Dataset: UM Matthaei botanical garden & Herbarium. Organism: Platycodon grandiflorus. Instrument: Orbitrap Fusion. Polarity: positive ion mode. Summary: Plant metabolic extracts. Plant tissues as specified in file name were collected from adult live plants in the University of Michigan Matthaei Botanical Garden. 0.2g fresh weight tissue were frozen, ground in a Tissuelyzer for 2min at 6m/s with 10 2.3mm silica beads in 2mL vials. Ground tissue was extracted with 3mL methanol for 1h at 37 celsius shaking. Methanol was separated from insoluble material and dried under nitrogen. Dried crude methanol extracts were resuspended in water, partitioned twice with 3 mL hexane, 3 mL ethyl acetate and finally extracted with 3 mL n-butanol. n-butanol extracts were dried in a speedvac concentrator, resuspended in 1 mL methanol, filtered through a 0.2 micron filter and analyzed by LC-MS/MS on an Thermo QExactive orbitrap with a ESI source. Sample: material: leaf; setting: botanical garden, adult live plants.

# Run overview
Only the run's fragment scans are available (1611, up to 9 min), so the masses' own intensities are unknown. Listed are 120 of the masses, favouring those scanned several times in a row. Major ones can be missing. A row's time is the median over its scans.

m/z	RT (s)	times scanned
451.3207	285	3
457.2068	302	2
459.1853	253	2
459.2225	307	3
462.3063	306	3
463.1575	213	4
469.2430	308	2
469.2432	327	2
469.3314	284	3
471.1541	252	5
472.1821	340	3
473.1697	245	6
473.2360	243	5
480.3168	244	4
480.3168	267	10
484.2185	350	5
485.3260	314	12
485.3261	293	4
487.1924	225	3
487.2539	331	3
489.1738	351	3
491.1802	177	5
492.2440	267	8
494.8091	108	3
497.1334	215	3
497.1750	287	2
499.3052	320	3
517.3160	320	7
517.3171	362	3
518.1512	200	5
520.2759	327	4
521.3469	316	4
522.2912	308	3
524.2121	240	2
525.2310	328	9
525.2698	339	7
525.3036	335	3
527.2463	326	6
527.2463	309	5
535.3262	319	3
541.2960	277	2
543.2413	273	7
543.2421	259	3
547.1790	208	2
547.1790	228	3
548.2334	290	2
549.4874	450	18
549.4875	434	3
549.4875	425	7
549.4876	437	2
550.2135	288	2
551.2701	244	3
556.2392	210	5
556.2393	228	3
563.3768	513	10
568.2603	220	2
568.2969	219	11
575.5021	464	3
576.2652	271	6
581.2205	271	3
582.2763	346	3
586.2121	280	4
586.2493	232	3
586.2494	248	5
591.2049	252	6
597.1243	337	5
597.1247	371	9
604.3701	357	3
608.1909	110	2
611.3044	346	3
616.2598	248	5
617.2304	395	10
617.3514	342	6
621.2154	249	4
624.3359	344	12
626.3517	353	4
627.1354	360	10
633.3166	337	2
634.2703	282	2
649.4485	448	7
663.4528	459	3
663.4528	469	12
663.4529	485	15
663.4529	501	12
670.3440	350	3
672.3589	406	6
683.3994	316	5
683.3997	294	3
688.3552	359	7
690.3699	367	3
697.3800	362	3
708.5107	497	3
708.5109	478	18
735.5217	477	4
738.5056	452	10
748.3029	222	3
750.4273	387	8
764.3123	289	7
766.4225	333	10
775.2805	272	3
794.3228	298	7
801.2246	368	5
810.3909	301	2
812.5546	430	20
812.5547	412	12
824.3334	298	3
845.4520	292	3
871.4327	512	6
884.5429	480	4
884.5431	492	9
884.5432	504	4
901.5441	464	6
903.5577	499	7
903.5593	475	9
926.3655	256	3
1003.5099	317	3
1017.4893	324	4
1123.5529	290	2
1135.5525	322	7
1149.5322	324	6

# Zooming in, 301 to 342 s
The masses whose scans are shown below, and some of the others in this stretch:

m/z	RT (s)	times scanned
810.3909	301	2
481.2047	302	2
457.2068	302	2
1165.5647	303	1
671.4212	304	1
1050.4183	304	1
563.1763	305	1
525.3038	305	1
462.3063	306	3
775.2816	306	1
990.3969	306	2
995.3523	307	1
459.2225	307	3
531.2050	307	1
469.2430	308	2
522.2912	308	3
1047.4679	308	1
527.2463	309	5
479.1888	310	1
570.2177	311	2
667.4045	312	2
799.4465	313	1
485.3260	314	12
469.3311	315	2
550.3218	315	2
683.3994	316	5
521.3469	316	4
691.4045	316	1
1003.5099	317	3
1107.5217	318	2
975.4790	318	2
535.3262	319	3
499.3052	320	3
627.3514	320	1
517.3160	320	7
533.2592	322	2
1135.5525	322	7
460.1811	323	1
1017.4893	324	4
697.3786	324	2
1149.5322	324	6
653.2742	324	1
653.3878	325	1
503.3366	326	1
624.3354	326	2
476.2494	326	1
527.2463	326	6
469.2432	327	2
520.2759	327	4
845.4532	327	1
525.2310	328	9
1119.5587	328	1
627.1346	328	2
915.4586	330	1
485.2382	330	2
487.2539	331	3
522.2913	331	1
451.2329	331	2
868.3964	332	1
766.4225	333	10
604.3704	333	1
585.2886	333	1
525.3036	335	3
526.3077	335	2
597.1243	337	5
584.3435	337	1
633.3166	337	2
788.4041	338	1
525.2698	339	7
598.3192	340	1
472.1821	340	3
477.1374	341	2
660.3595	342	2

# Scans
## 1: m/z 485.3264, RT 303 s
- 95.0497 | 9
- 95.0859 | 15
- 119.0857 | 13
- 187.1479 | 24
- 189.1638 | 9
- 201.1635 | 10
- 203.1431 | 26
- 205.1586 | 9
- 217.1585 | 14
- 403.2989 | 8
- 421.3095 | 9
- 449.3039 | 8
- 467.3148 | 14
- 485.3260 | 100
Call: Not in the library, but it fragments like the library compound (C=C(C)C1CCC2(C(=O)O)CCC3(C)C(CCC4C5(C)CCC(=O)C(C)(C)C5C(O)CC43C)C12) offset by +13.9793 = +O -H2. 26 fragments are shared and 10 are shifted. So [M+H]+ of C30H44O5. Probably CH2 oxidized to a carbonyl; the site is not known. The scaffold is a hypothesis.
Peak formulas, by exact mass: 485.3260: C30H45O5+ precursor | 467.3148: C30H43O4+ (loss of H2O) | 449.3039: C30H41O3+ (loss of 2 H2O) | 421.3095: C29H41O2+ (loss of CH2O2 + H2O) | 403.2989: C29H39O+ | 217.1585: C15H21O+ | 205.1586: C14H21O+ | 203.1431: C14H19O+ | 201.1635: C15H21+ | 189.1638: C14H21+ | 187.1479: C14H19+ | 119.0857: C9H11+ | 95.0859: C7H11+ | 95.0497: C6H7O+

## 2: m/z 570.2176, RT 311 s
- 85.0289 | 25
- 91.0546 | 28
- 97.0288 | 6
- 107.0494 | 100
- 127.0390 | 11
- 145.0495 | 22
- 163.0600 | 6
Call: Tentatively O=C(OCc1ccccc1)c1ccccc1OC1OC(COC2OC(CO)C(O)C(O)C2O)C(O)C(O)C1O or a related isomer (C26H32O13, [M+NH4]+).
Peak formulas, by exact mass: 163.0600: C6H11O5+ | 145.0495: C6H9O4+ | 127.0390: C6H7O3+ | 107.0494: C7H7O+ | 97.0288: C5H5O2+ | 91.0546: C7H7+ | 85.0289: C4H5O2+
Structure candidates for C26H32O13 [M+NH4]+, most likely first: O=C(OCc1ccccc1)c1ccccc1OC1OC(COC2OC(CO)C(O)C(O)C2O)C(O)C(O)C1O: 0.18 | not listed: 0.82

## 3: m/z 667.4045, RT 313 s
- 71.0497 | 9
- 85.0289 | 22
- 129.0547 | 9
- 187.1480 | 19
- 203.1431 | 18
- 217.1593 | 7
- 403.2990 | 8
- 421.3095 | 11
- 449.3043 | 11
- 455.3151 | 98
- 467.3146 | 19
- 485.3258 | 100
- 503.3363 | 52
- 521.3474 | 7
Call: Ion C36H59O11+, likely [M+H]+ of C36H58O11; structure open.
Peak formulas, by exact mass: 521.3474: C30H49O7+ | 503.3363: C30H47O6+ | 485.3258: C30H45O5+ | 455.3151: C29H43O4+ | 217.1593: C15H21O+ | 203.1431: C14H19O+ | 187.1480: C14H19+ | 129.0547: C6H9O3+ | 85.0289: C4H5O2+ | 71.0497: C4H7O+

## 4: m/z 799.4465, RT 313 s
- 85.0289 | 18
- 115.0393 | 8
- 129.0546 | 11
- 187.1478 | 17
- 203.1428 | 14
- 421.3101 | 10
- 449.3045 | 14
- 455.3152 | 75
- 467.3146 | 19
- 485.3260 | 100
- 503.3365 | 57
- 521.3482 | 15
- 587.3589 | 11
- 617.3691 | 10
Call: Ion C41H67O15+, likely [M+H]+ of C41H66O15; structure open.
Peak formulas, by exact mass: 617.3691: C35H53O9+ | 587.3589: C34H51O8+ | 521.3482: C30H49O7+ | 503.3365: C30H47O6+ | 485.3260: C30H45O5+ | 467.3146: C30H43O4+ | 455.3152: C29H43O4+ | 421.3101: C29H41O2+ | 203.1428: C14H19O+ | 187.1478: C14H19+ | 129.0546: C6H9O3+ | 115.0393: C5H7O3+ | 85.0289: C4H5O2+

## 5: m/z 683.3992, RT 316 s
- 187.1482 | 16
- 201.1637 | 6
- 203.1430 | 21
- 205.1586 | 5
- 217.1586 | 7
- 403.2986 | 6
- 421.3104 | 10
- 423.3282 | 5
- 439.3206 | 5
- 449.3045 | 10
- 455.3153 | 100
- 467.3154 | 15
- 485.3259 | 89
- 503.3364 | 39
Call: Ion C36H59O12+, likely [M+H]+ of C36H58O12; structure open.
Peak formulas, by exact mass: 503.3364: C30H47O6+ | 485.3259: C30H45O5+ | 455.3153: C29H43O4+ | 439.3206: C29H43O3+ | 423.3282: C29H43O2+ | 217.1586: C15H21O+ | 205.1586: C14H21O+ | 203.1430: C14H19O+ | 201.1637: C15H21+ | 187.1482: C14H19+

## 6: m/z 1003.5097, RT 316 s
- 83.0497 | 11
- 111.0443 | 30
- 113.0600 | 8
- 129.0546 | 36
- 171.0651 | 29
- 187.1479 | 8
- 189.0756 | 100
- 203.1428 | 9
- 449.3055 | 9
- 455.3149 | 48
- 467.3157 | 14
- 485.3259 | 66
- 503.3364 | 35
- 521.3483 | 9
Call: Ion C49H79O21+, likely [M+H]+ of C49H78O21; structure open.
Peak formulas, by exact mass: 503.3364: C30H47O6+ | 485.3259: C30H45O5+ | 467.3157: C30H43O4+ | 455.3149: C29H43O4+ | 449.3055: C30H41O3+ | 203.1428: C14H19O+ | 189.0756: C8H13O5+ | 187.1479: C14H19+ | 171.0651: C8H11O4+ | 129.0546: C6H9O3+ | 113.0600: C6H9O2+ | 111.0443: C6H7O2+ | 83.0497: C5H7O+

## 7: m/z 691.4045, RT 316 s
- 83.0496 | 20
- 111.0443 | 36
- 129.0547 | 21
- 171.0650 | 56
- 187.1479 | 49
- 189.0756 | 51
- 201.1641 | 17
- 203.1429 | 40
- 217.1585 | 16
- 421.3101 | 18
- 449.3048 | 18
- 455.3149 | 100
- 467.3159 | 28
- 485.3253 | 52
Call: Ion C38H59O11+, likely [M+H]+ of C38H58O11; structure open.
Peak formulas, by exact mass: 485.3253: C30H45O5+ | 467.3159: C30H43O4+ | 455.3149: C29H43O4+ | 449.3048: C30H41O3+ | 421.3101: C29H41O2+ | 217.1585: C15H21O+ | 203.1429: C14H19O+ | 201.1641: C15H21+ | 189.0756: C8H13O5+ | 187.1479: C14H19+ | 171.0650: C8H11O4+ | 129.0547: C6H9O3+ | 111.0443: C6H7O2+ | 83.0496: C5H7O+

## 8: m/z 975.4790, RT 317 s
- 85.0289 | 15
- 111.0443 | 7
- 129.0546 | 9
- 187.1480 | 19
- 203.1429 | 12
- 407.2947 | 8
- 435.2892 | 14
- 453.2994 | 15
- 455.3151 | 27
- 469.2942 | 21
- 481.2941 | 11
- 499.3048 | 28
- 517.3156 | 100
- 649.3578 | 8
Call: Fragments with one fitting formula: 111.0443 C6H7O2+, 85.0289 C4H5O2+. Formula: undetermined. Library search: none.

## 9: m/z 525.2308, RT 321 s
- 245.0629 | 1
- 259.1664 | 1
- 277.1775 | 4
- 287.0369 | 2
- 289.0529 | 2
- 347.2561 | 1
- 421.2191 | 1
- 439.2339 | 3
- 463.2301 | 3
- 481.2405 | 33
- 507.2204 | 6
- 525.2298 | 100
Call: Ion C24H38NaO11+, likely [M+Na]+ of C24H38O11; structure open.
Peak formulas, by exact mass: 525.2298: C24H38NaO11+ precursor | 507.2204: C24H36NaO10+ (loss of H2O) | 481.2405: C23H38NaO9+ (loss of CO2) | 463.2301: C23H36NaO8+ (loss of CH2O3) | 439.2339: C23H35O8+ (loss of CH3NaO3) | 289.0529: C9H14NaO9+ | 287.0369: C9H12NaO9+ | 277.1775: C15H26NaO3+

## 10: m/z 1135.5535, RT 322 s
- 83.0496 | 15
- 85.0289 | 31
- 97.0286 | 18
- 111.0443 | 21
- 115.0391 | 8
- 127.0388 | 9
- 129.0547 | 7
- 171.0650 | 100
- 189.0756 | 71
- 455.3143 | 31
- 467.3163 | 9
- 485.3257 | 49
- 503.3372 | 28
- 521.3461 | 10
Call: Tentatively CC(=O)OC1C(O)C(OC2C(OC(=O)C34CCC(C)(C)CC3C3=CCC5C6(C)CC(O)C(OC7OC(CO)C(O)C(O)C7O)C(CO)(CO)C6CCC5(C)C3(C)CC4O)OCC(O)C2O)OC(C)C1OC1OCC(O)C(O)C1O or a related isomer (C54H86O25, [M+H]+).
Peak formulas, by exact mass: 503.3372: C30H47O6+ | 485.3257: C30H45O5+ | 467.3163: C30H43O4+ | 455.3143: C29H43O4+ | 189.0756: C8H13O5+ | 171.0650: C8H11O4+ | 129.0547: C6H9O3+ | 127.0388: C6H7O3+ | 115.0391: C5H7O3+ | 111.0443: C6H7O2+ | 97.0286: C5H5O2+ | 85.0289: C4H5O2+ | 83.0496: C5H7O+

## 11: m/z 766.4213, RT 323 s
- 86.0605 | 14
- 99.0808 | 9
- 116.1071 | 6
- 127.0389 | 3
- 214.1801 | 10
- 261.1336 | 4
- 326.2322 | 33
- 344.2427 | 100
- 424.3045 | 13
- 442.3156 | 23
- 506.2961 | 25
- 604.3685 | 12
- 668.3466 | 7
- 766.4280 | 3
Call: Precursor loses C6H10O5 to 604.3685, C12H20O10 to 442.3156. Fragments with one fitting formula: 116.1071 C6H14NO+, 99.0808 C6H11O+, 86.0605 C4H8NO+. Formula: undetermined. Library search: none.

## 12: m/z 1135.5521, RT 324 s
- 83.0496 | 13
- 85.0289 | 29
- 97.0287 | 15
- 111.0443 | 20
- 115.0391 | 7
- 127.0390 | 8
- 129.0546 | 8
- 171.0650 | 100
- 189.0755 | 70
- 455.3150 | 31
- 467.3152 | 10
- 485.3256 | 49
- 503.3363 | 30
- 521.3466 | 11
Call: Tentatively CC(=O)OC1C(O)C(OC2C(OC(=O)C34CCC(C)(C)CC3C3=CCC5C6(C)CC(O)C(OC7OC(CO)C(O)C(O)C7O)C(CO)(CO)C6CCC5(C)C3(C)CC4O)OCC(O)C2O)OC(C)C1OC1OCC(O)C(O)C1O or a related isomer (C54H86O25, [M+H]+).
Peak formulas, by exact mass: 503.3363: C30H47O6+ | 485.3256: C30H45O5+ | 467.3152: C30H43O4+ | 455.3150: C29H43O4+ | 189.0755: C8H13O5+ | 171.0650: C8H11O4+ | 129.0546: C6H9O3+ | 127.0390: C6H7O3+ | 115.0391: C5H7O3+ | 111.0443: C6H7O2+ | 97.0287: C5H5O2+ | 85.0289: C4H5O2+ | 83.0496: C5H7O+

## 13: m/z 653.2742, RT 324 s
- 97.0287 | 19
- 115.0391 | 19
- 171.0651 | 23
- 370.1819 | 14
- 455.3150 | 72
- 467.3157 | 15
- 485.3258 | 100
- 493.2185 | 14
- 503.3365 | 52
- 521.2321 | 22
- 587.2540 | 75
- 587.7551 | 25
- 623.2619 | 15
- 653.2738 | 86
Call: Precursor loses CH2O to 623.2619, C5H8O4 to 521.2321. Fragments with one fitting formula: 115.0391 C5H7O3+, 97.0287 C5H5O2+. Formula: undetermined. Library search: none.

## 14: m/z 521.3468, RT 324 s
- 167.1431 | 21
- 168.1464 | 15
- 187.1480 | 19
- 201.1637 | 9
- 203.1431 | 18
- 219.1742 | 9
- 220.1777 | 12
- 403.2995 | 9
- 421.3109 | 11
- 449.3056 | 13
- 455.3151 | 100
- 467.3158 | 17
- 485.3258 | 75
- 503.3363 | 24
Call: [M+H]+ of C30H48O7. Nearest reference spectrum Platicodigenin, CC1(C)CCC2(C(=O)O)C(O)CC3(C)C(=CCC4C5(C)CC(O)C(O)C(CO)(CO)C5CCC43C)C2C1; the fit is partial, so an isomer is as likely.
Peak formulas, by exact mass: 503.3363: C30H47O6+ (loss of H2O) | 485.3258: C30H45O5+ (loss of 2 H2O) | 467.3158: C30H43O4+ (loss of 3 H2O) | 455.3151: C29H43O4+ | 449.3056: C30H41O3+ | 421.3109: C29H41O2+ | 403.2995: C29H39O+ | 203.1431: C14H19O+ | 201.1637: C15H21+ | 187.1480: C14H19+

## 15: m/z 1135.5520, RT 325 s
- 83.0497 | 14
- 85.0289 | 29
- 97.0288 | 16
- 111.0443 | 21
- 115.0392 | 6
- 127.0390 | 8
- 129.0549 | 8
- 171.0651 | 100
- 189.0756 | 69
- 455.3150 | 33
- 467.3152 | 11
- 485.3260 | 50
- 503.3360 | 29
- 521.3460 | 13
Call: Tentatively CC(=O)OC1C(O)C(OC2C(OC(=O)C34CCC(C)(C)CC3C3=CCC5C6(C)CC(O)C(OC7OC(CO)C(O)C(O)C7O)C(CO)(CO)C6CCC5(C)C3(C)CC4O)OCC(O)C2O)OC(C)C1OC1OCC(O)C(O)C1O or a related isomer (C54H86O25, [M+H]+). Likely class: Prenol lipids.
Peak formulas, by exact mass: 503.3360: C30H47O6+ | 485.3260: C30H45O5+ | 467.3152: C30H43O4+ | 455.3150: C29H43O4+ | 189.0756: C8H13O5+ | 171.0651: C8H11O4+ | 129.0549: C6H9O3+ | 127.0390: C6H7O3+ | 115.0392: C5H7O3+ | 111.0443: C6H7O2+ | 97.0288: C5H5O2+ | 85.0289: C4H5O2+ | 83.0497: C5H7O+

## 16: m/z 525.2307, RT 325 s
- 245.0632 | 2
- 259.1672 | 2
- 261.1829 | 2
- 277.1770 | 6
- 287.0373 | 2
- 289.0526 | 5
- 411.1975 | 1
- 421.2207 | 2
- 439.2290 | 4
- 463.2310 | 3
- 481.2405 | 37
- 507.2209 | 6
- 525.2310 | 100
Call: Ion C24H38NaO11+, likely [M+Na]+ of C24H38O11; structure open. This scan alone may not settle the call.
Peak formulas, by exact mass: 525.2310: C24H38NaO11+ precursor | 507.2209: C24H36NaO10+ (loss of H2O) | 481.2405: C23H38NaO9+ (loss of CO2) | 463.2310: C23H36NaO8+ (loss of CH2O3) | 439.2290: C21H36NaO8+ (loss of C3H2O3) | 289.0526: C9H14NaO9+ | 287.0373: C9H12NaO9+ | 277.1770: C15H26NaO3+ | 261.1829: C15H26NaO2+ | 259.1672: C15H24NaO2+ | 245.0632: C8H14NaO7+

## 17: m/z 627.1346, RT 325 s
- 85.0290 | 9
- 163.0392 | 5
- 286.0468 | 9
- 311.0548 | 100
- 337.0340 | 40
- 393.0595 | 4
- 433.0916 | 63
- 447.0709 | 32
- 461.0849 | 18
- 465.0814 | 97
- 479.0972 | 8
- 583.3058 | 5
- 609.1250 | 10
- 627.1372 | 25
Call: Ion C30H27O15+, likely [M+H]+ of C30H26O15; structure open.
Peak formulas, by exact mass: 627.1372: C30H27O15+ precursor | 609.1250: C30H25O14+ (loss of H2O) | 479.0972: C25H19O10+ | 465.0814: C24H17O10+ | 461.0849: C25H17O9+ | 447.0709: C24H15O9+ | 433.0916: C24H17O8+ | 393.0595: C21H13O8+ | 311.0548: C17H11O6+ | 163.0392: C9H7O3+ | 85.0290: C4H5O2+

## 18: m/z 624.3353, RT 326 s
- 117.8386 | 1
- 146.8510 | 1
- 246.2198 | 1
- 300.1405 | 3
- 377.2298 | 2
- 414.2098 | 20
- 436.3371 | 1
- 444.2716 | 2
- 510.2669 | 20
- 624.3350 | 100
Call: Precursor loses C6H12O6 to 444.2716. Ranked ion formulas (unconfirmed): C30H51NNaO11+ 0.09. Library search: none.

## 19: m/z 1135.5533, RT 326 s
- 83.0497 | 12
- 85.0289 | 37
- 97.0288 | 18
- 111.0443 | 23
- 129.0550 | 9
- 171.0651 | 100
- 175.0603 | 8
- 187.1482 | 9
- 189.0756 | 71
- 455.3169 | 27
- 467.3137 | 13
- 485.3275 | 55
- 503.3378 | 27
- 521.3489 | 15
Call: Tentatively CC(=O)OC1C(O)C(OC2C(OC(=O)C34CCC(C)(C)CC3C3=CCC5C6(C)CC(O)C(OC7OC(CO)C(O)C(O)C7O)C(CO)(CO)C6CCC5(C)C3(C)CC4O)OCC(O)C2O)OC(C)C1OC1OCC(O)C(O)C1O or a related isomer (C54H86O25, [M+H]+). Likely class: Prenol lipids.
Peak formulas, by exact mass: 503.3378: C30H47O6+ | 485.3275: C30H45O5+ | 467.3137: C30H43O4+ | 455.3169: C29H43O4+ | 189.0756: C8H13O5+ | 187.1482: C14H19+ | 175.0603: C7H11O5+ | 171.0651: C8H11O4+ | 129.0550: C6H9O3+ | 111.0443: C6H7O2+ | 97.0288: C5H5O2+ | 85.0289: C4H5O2+ | 83.0497: C5H7O+

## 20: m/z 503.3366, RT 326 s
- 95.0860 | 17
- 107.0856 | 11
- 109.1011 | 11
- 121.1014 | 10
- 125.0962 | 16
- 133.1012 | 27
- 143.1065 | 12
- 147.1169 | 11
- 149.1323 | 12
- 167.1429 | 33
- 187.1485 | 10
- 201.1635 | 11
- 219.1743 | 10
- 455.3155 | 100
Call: Best ion formula, uncertain: C30H47O6+.
Peak formulas, by exact mass: 455.3155: C29H43O4+ (loss of CH4O2) | 219.1743: C15H23O+ | 201.1635: C15H21+ | 187.1485: C14H19+ | 167.1429: C11H19O+ | 149.1323: C11H17+ | 147.1169: C11H15+ | 143.1065: C8H15O2+ | 133.1012: C10H13+ | 125.0962: C8H13O+ | 121.1014: C9H13+ | 109.1011: C8H13+ | 107.0856: C8H11+ | 95.0860: C7H11+

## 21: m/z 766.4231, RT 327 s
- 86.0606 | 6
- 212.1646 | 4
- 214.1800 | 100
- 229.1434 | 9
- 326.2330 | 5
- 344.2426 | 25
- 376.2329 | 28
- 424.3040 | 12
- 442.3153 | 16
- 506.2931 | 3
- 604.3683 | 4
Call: Precursor loses C12H20O10 to 442.3153. Fragments with one fitting formula: 86.0606 C4H8NO+. Formula: undetermined. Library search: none.

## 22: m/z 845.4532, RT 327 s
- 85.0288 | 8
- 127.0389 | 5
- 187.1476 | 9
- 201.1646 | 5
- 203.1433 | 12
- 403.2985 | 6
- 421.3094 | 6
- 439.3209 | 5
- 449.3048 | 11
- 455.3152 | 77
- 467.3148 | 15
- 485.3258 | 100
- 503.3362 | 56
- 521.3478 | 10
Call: Ion C42H69O17+, likely [M+H]+ of C42H68O17; structure open. Likely class: Prenol lipids.
Peak formulas, by exact mass: 521.3478: C30H49O7+ | 503.3362: C30H47O6+ | 485.3258: C30H45O5+ | 467.3148: C30H43O4+ | 455.3152: C29H43O4+ | 449.3048: C30H41O3+ | 439.3209: C29H43O3+ | 421.3094: C29H41O2+ | 403.2985: C29H39O+ | 203.1433: C14H19O+ | 201.1646: C15H21+ | 187.1476: C14H19+ | 127.0389: C6H7O3+ | 85.0288: C4H5O2+
Structure candidates for C42H68O17 [M+H]+, most likely first: Platycoside K, CC1(C)CCC2(C(=O)O)C(O)CC3(C)C(=CCC4C5(C)CC(O)C(OC6OC(CO)C(O)C(OC7OC(CO)C(O)C(O)C7O)C6O)C(CO)(CO)C5CCC43C)C2C1: 0.24 | CC1(C)CCC2(C(=O)O)C(O)CC3(C)C(=CCC4C5(C)CC(O)C(OC6OC(CO)C(O)C(O)C6OC6OC(CO)C(O)C(O)C6O)C(CO)(CO)C5CCC43C)C2C1: 0.07 | not listed: 0.69

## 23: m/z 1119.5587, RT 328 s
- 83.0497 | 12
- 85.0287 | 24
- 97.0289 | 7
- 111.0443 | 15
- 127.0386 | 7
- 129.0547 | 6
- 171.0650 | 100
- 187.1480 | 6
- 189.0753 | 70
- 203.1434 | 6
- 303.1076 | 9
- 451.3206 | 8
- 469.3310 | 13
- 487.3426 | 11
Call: Ion C54H87O24+, likely [M+H]+ of C54H86O24; structure open.
Peak formulas, by exact mass: 487.3426: C30H47O5+ | 469.3310: C30H45O4+ | 451.3206: C30H43O3+ | 303.1076: C13H19O8+ | 203.1434: C14H19O+ | 189.0753: C8H13O5+ | 187.1480: C14H19+ | 171.0650: C8H11O4+ | 129.0547: C6H9O3+ | 127.0386: C6H7O3+ | 111.0443: C6H7O2+ | 97.0289: C5H5O2+ | 85.0287: C4H5O2+ | 83.0497: C5H7O+

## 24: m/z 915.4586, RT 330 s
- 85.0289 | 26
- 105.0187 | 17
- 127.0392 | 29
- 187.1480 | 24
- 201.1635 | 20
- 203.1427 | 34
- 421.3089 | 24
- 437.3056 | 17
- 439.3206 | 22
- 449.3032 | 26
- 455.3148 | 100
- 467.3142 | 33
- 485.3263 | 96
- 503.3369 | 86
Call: Best ion formula, uncertain: C45H71O19+.
Peak formulas, by exact mass: 503.3369: C30H47O6+ | 485.3263: C30H45O5+ | 467.3142: C30H43O4+ | 455.3148: C29H43O4+ | 449.3032: C30H41O3+ | 439.3206: C29H43O3+ | 437.3056: C29H41O3+ | 421.3089: C29H41O2+ | 203.1427: C14H19O+ | 201.1635: C15H21+ | 187.1480: C14H19+ | 127.0392: C6H7O3+ | 105.0187: C3H5O4+ | 85.0289: C4H5O2+

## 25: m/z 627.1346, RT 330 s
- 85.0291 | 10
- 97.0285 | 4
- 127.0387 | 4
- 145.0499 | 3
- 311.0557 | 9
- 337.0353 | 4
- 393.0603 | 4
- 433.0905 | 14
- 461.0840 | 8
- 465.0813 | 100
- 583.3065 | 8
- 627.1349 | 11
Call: Best ion formula, uncertain: C30H27O15+.
Peak formulas, by exact mass: 627.1349: C30H27O15+ precursor | 465.0813: C24H17O10+ | 433.0905: C24H17O8+ | 311.0557: C17H11O6+ | 127.0387: C6H7O3+ | 85.0291: C4H5O2+

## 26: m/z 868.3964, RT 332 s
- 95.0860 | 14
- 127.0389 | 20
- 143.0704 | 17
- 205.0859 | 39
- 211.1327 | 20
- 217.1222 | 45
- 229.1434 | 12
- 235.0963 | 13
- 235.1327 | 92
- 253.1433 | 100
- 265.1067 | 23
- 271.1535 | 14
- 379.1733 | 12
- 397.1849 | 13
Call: Best ion formula, uncertain: C42H62NO18+. This scan alone may not settle the call.
Peak formulas, by exact mass: 397.1849: C20H29O8+ | 379.1733: C20H27O7+ | 271.1535: C14H23O5+ | 265.1067: C14H17O5+ | 253.1433: C14H21O4+ | 235.1327: C14H19O3+ | 235.0963: C13H15O4+ | 229.1434: C12H21O4+ | 217.1222: C14H17O2+ | 211.1327: C12H19O3+ | 205.0859: C12H13O3+ | 143.0704: C7H11O3+ | 127.0389: C6H7O3+ | 95.0860: C7H11+

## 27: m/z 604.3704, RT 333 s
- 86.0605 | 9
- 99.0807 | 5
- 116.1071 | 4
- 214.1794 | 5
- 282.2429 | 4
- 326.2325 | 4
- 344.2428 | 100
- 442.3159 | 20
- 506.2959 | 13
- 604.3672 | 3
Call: Precursor loses C6H10O5 to 442.3159. Ranked ion formulas (unconfirmed): C30H54NO11+ 0.55. If C30H54NO11+: assigned ions: 506.2959 C24H44NO10+, 442.3159 C24H44NO6+, 344.2428 C18H34NO5+, 326.2325 C18H32NO4+, 214.1794 C12H24NO2+, 99.0807 C6H11O+. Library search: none.

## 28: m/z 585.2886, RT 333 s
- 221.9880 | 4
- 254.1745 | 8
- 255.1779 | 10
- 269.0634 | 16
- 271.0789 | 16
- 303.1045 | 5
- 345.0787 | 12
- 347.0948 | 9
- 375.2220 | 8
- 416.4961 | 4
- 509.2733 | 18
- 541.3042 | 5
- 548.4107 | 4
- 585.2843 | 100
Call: Ion C27H46NaO12+, likely [M+Na]+ of C27H46O12; structure open. This scan alone may not settle the call.
Peak formulas, by exact mass: 585.2843: C27H46NaO12+ precursor | 347.0948: C12H20NaO10+ | 345.0787: C12H18NaO10+ | 303.1045: C11H20NaO8+ | 271.0789: C10H16NaO7+ | 269.0634: C10H14NaO7+

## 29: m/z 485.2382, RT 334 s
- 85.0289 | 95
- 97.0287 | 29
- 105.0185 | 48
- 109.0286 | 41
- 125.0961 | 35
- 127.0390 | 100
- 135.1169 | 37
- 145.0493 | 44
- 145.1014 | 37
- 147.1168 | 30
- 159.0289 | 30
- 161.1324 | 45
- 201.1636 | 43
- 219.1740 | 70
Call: Ion C24H37O10+, likely [M+H]+ of C24H36O10; structure open.
Peak formulas, by exact mass: 219.1740: C15H23O+ | 201.1636: C15H21+ | 161.1324: C12H17+ | 159.0289: C6H7O5+ | 147.1168: C11H15+ | 145.1014: C11H13+ | 145.0493: C6H9O4+ | 135.1169: C10H15+ | 127.0390: C6H7O3+ | 125.0961: C8H13O+ | 109.0286: C6H5O2+ | 105.0185: C3H5O4+ | 97.0287: C5H5O2+ | 85.0289: C4H5O2+

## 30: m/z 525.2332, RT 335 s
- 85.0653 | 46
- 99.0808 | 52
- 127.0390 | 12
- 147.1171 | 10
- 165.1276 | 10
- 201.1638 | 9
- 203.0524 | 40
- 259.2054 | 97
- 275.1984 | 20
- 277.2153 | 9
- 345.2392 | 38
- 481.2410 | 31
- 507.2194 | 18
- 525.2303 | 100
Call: Ion C24H38NaO11+, likely [M+Na]+ of C24H38O11; structure open. This scan alone may not settle the call.
Peak formulas, by exact mass: 525.2303: C24H38NaO11+ precursor | 507.2194: C24H36NaO10+ (loss of H2O) | 481.2410: C23H38NaO9+ (loss of CO2) | 345.2392: C20H34NaO3+ | 275.1984: C16H28NaO2+ | 259.2054: C18H27O+ | 203.0524: C6H12NaO6+ | 201.1638: C15H21+ | 165.1276: C11H17O+ | 147.1171: C11H15+ | 127.0390: C6H7O3+ | 99.0808: C6H11O+ | 85.0653: C5H9O+

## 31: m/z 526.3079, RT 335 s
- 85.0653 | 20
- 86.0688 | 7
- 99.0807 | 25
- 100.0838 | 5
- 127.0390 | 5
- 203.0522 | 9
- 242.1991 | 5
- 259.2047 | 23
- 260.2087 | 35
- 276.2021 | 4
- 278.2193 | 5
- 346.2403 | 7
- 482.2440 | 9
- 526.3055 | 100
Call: Ion formula C26H46NaO9+; adduct and structure open. What was isolated is the M+1 isotope of that ion.

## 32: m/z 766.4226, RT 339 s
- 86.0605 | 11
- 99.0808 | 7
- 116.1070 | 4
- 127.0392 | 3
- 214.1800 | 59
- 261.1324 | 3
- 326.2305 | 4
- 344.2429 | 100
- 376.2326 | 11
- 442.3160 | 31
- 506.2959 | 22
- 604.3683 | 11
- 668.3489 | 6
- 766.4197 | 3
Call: Precursor loses C6H10O5 to 604.3683, C12H20O10 to 442.3160. Fragments with one fitting formula: 99.0808 C6H11O+, 86.0605 C4H8NO+. Formula: undetermined. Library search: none.

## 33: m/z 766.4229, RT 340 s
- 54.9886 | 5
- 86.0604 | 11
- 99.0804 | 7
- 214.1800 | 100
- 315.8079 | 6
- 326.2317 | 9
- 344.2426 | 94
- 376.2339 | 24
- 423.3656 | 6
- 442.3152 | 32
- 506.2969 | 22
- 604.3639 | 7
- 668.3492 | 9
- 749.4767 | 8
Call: Precursor loses C12H20O10 to 442.3152. Fragments with one fitting formula: 86.0604 C4H8NO+. Formula: undetermined. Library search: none.

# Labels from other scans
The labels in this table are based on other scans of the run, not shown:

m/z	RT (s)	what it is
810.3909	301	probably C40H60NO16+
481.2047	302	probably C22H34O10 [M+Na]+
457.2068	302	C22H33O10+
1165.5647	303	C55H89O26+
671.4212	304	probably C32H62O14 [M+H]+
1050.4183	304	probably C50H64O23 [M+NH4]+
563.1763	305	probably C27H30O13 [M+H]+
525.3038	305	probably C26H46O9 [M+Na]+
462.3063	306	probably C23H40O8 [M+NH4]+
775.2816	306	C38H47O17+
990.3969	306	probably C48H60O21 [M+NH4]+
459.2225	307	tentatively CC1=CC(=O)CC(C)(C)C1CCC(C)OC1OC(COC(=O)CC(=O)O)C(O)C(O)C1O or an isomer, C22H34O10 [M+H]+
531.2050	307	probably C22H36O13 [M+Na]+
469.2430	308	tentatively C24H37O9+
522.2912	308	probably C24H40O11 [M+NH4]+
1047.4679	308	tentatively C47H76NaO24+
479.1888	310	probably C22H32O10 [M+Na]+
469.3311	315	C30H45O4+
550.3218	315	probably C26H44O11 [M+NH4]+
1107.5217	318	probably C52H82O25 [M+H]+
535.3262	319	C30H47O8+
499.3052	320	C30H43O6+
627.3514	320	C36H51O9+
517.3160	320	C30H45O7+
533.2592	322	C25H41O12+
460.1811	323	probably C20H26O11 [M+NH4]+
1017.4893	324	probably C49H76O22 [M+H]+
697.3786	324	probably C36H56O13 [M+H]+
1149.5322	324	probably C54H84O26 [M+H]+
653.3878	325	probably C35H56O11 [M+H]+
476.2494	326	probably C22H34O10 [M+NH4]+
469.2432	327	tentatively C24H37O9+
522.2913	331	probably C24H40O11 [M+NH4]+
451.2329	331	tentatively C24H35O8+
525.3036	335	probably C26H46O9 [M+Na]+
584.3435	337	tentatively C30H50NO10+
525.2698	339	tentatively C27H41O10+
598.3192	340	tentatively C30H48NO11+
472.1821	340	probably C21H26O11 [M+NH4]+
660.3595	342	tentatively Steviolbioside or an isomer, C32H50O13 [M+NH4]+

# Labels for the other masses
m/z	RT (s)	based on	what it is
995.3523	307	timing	probably [M+Na]+ of the molecule that gives 990.3969 (C48H60O21)
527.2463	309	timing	probably [M+Na]+ of the molecule that gives 522.2912 (C24H40O11)
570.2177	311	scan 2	tentatively O=C(OCc1ccccc1)c1ccccc1OC1OC(COC2OC(CO)C(O)C(O)C2O)C(O)C(O)C1O or an isomer, C26H32O13 [M+NH4]+
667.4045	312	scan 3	probably C36H58O11 [M+H]+
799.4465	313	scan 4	probably C41H66O15 [M+H]+
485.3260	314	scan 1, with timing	probably [M+H-2H2O]+ of the molecule that gives 521.3469 (tentatively Platicodigenin or an isomer)
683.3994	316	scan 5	probably C36H58O12 [M+H]+
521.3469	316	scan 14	tentatively Platicodigenin or an isomer, C30H48O7 [M+H]+
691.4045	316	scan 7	probably C38H58O11 [M+H]+
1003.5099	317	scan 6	probably C49H78O21 [M+H]+
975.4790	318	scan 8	unknown
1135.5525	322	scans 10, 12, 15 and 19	tentatively CC(=O)OC1C(O)C(OC2C(OC(=O)C34CCC(C)(C)CC3C3=CCC5C6(C)CC(O)C(OC7OC(CO)C(O)C(O)C7O)C(CO)(CO)C6CCC5(C)C3(C)CC4O)OCC(O)C2O)OC(C)C1OC1OCC(O)C(O)C1O or an isomer, C54H86O25 [M+H]+
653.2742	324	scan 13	unknown
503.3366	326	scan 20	tentatively C30H47O6+
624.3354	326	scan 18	unknown
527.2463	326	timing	probably [M+Na]+ of the molecule that gives 522.2913 (C24H40O11)
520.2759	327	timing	probably [M+NH4]+ of the molecule that gives 525.2310 (C24H38O11)
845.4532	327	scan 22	probably C42H68O17 [M+H]+
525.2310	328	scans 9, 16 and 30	probably C24H38O11 [M+Na]+
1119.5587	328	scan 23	probably C54H86O24 [M+H]+
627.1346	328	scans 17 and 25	probably C30H26O15 [M+H]+
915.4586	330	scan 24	tentatively C45H71O19+
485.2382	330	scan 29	probably C24H36O10 [M+H]+
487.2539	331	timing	probably [M+H-H2O]+ of the molecule that gives 522.2913 (C24H40O11)
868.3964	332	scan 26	tentatively C42H62NO18+
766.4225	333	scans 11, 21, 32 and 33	unknown
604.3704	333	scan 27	unknown
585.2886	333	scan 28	probably C27H46O12 [M+Na]+
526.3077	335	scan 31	perhaps an isotope peak of C26H46NaO9+
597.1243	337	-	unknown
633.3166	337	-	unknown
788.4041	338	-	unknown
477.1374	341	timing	probably [M+Na]+ of the molecule that gives 472.1821 (C21H26O11)

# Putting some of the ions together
- At 306 s, 2 masses probably come from one molecule, C48H60O21: 990.3969 [M+NH4]+ and 995.3523 [M+Na]+.
- At 308 s, 2 masses probably come from one molecule, C24H40O11: 522.2912 [M+NH4]+ and 527.2463 [M+Na]+.
- At 316 s, 2 masses probably come from one molecule, tentatively Platicodigenin or an isomer (C30H48O7): 521.3469 [M+H]+ and 485.3260 [M+H-2H2O]+.
- At 328 s, 2 masses probably come from one molecule, C24H38O11: 525.2310 [M+Na]+ and 520.2759 [M+NH4]+.
- At 331 s, 3 masses probably come from one molecule, C24H40O11: 522.2913 [M+NH4]+, 527.2463 [M+Na]+ and 487.2539 [M+H-H2O]+.
- At 340 s, 2 masses probably come from one molecule, C21H26O11: 472.1821 [M+NH4]+ and 477.1374 [M+Na]+.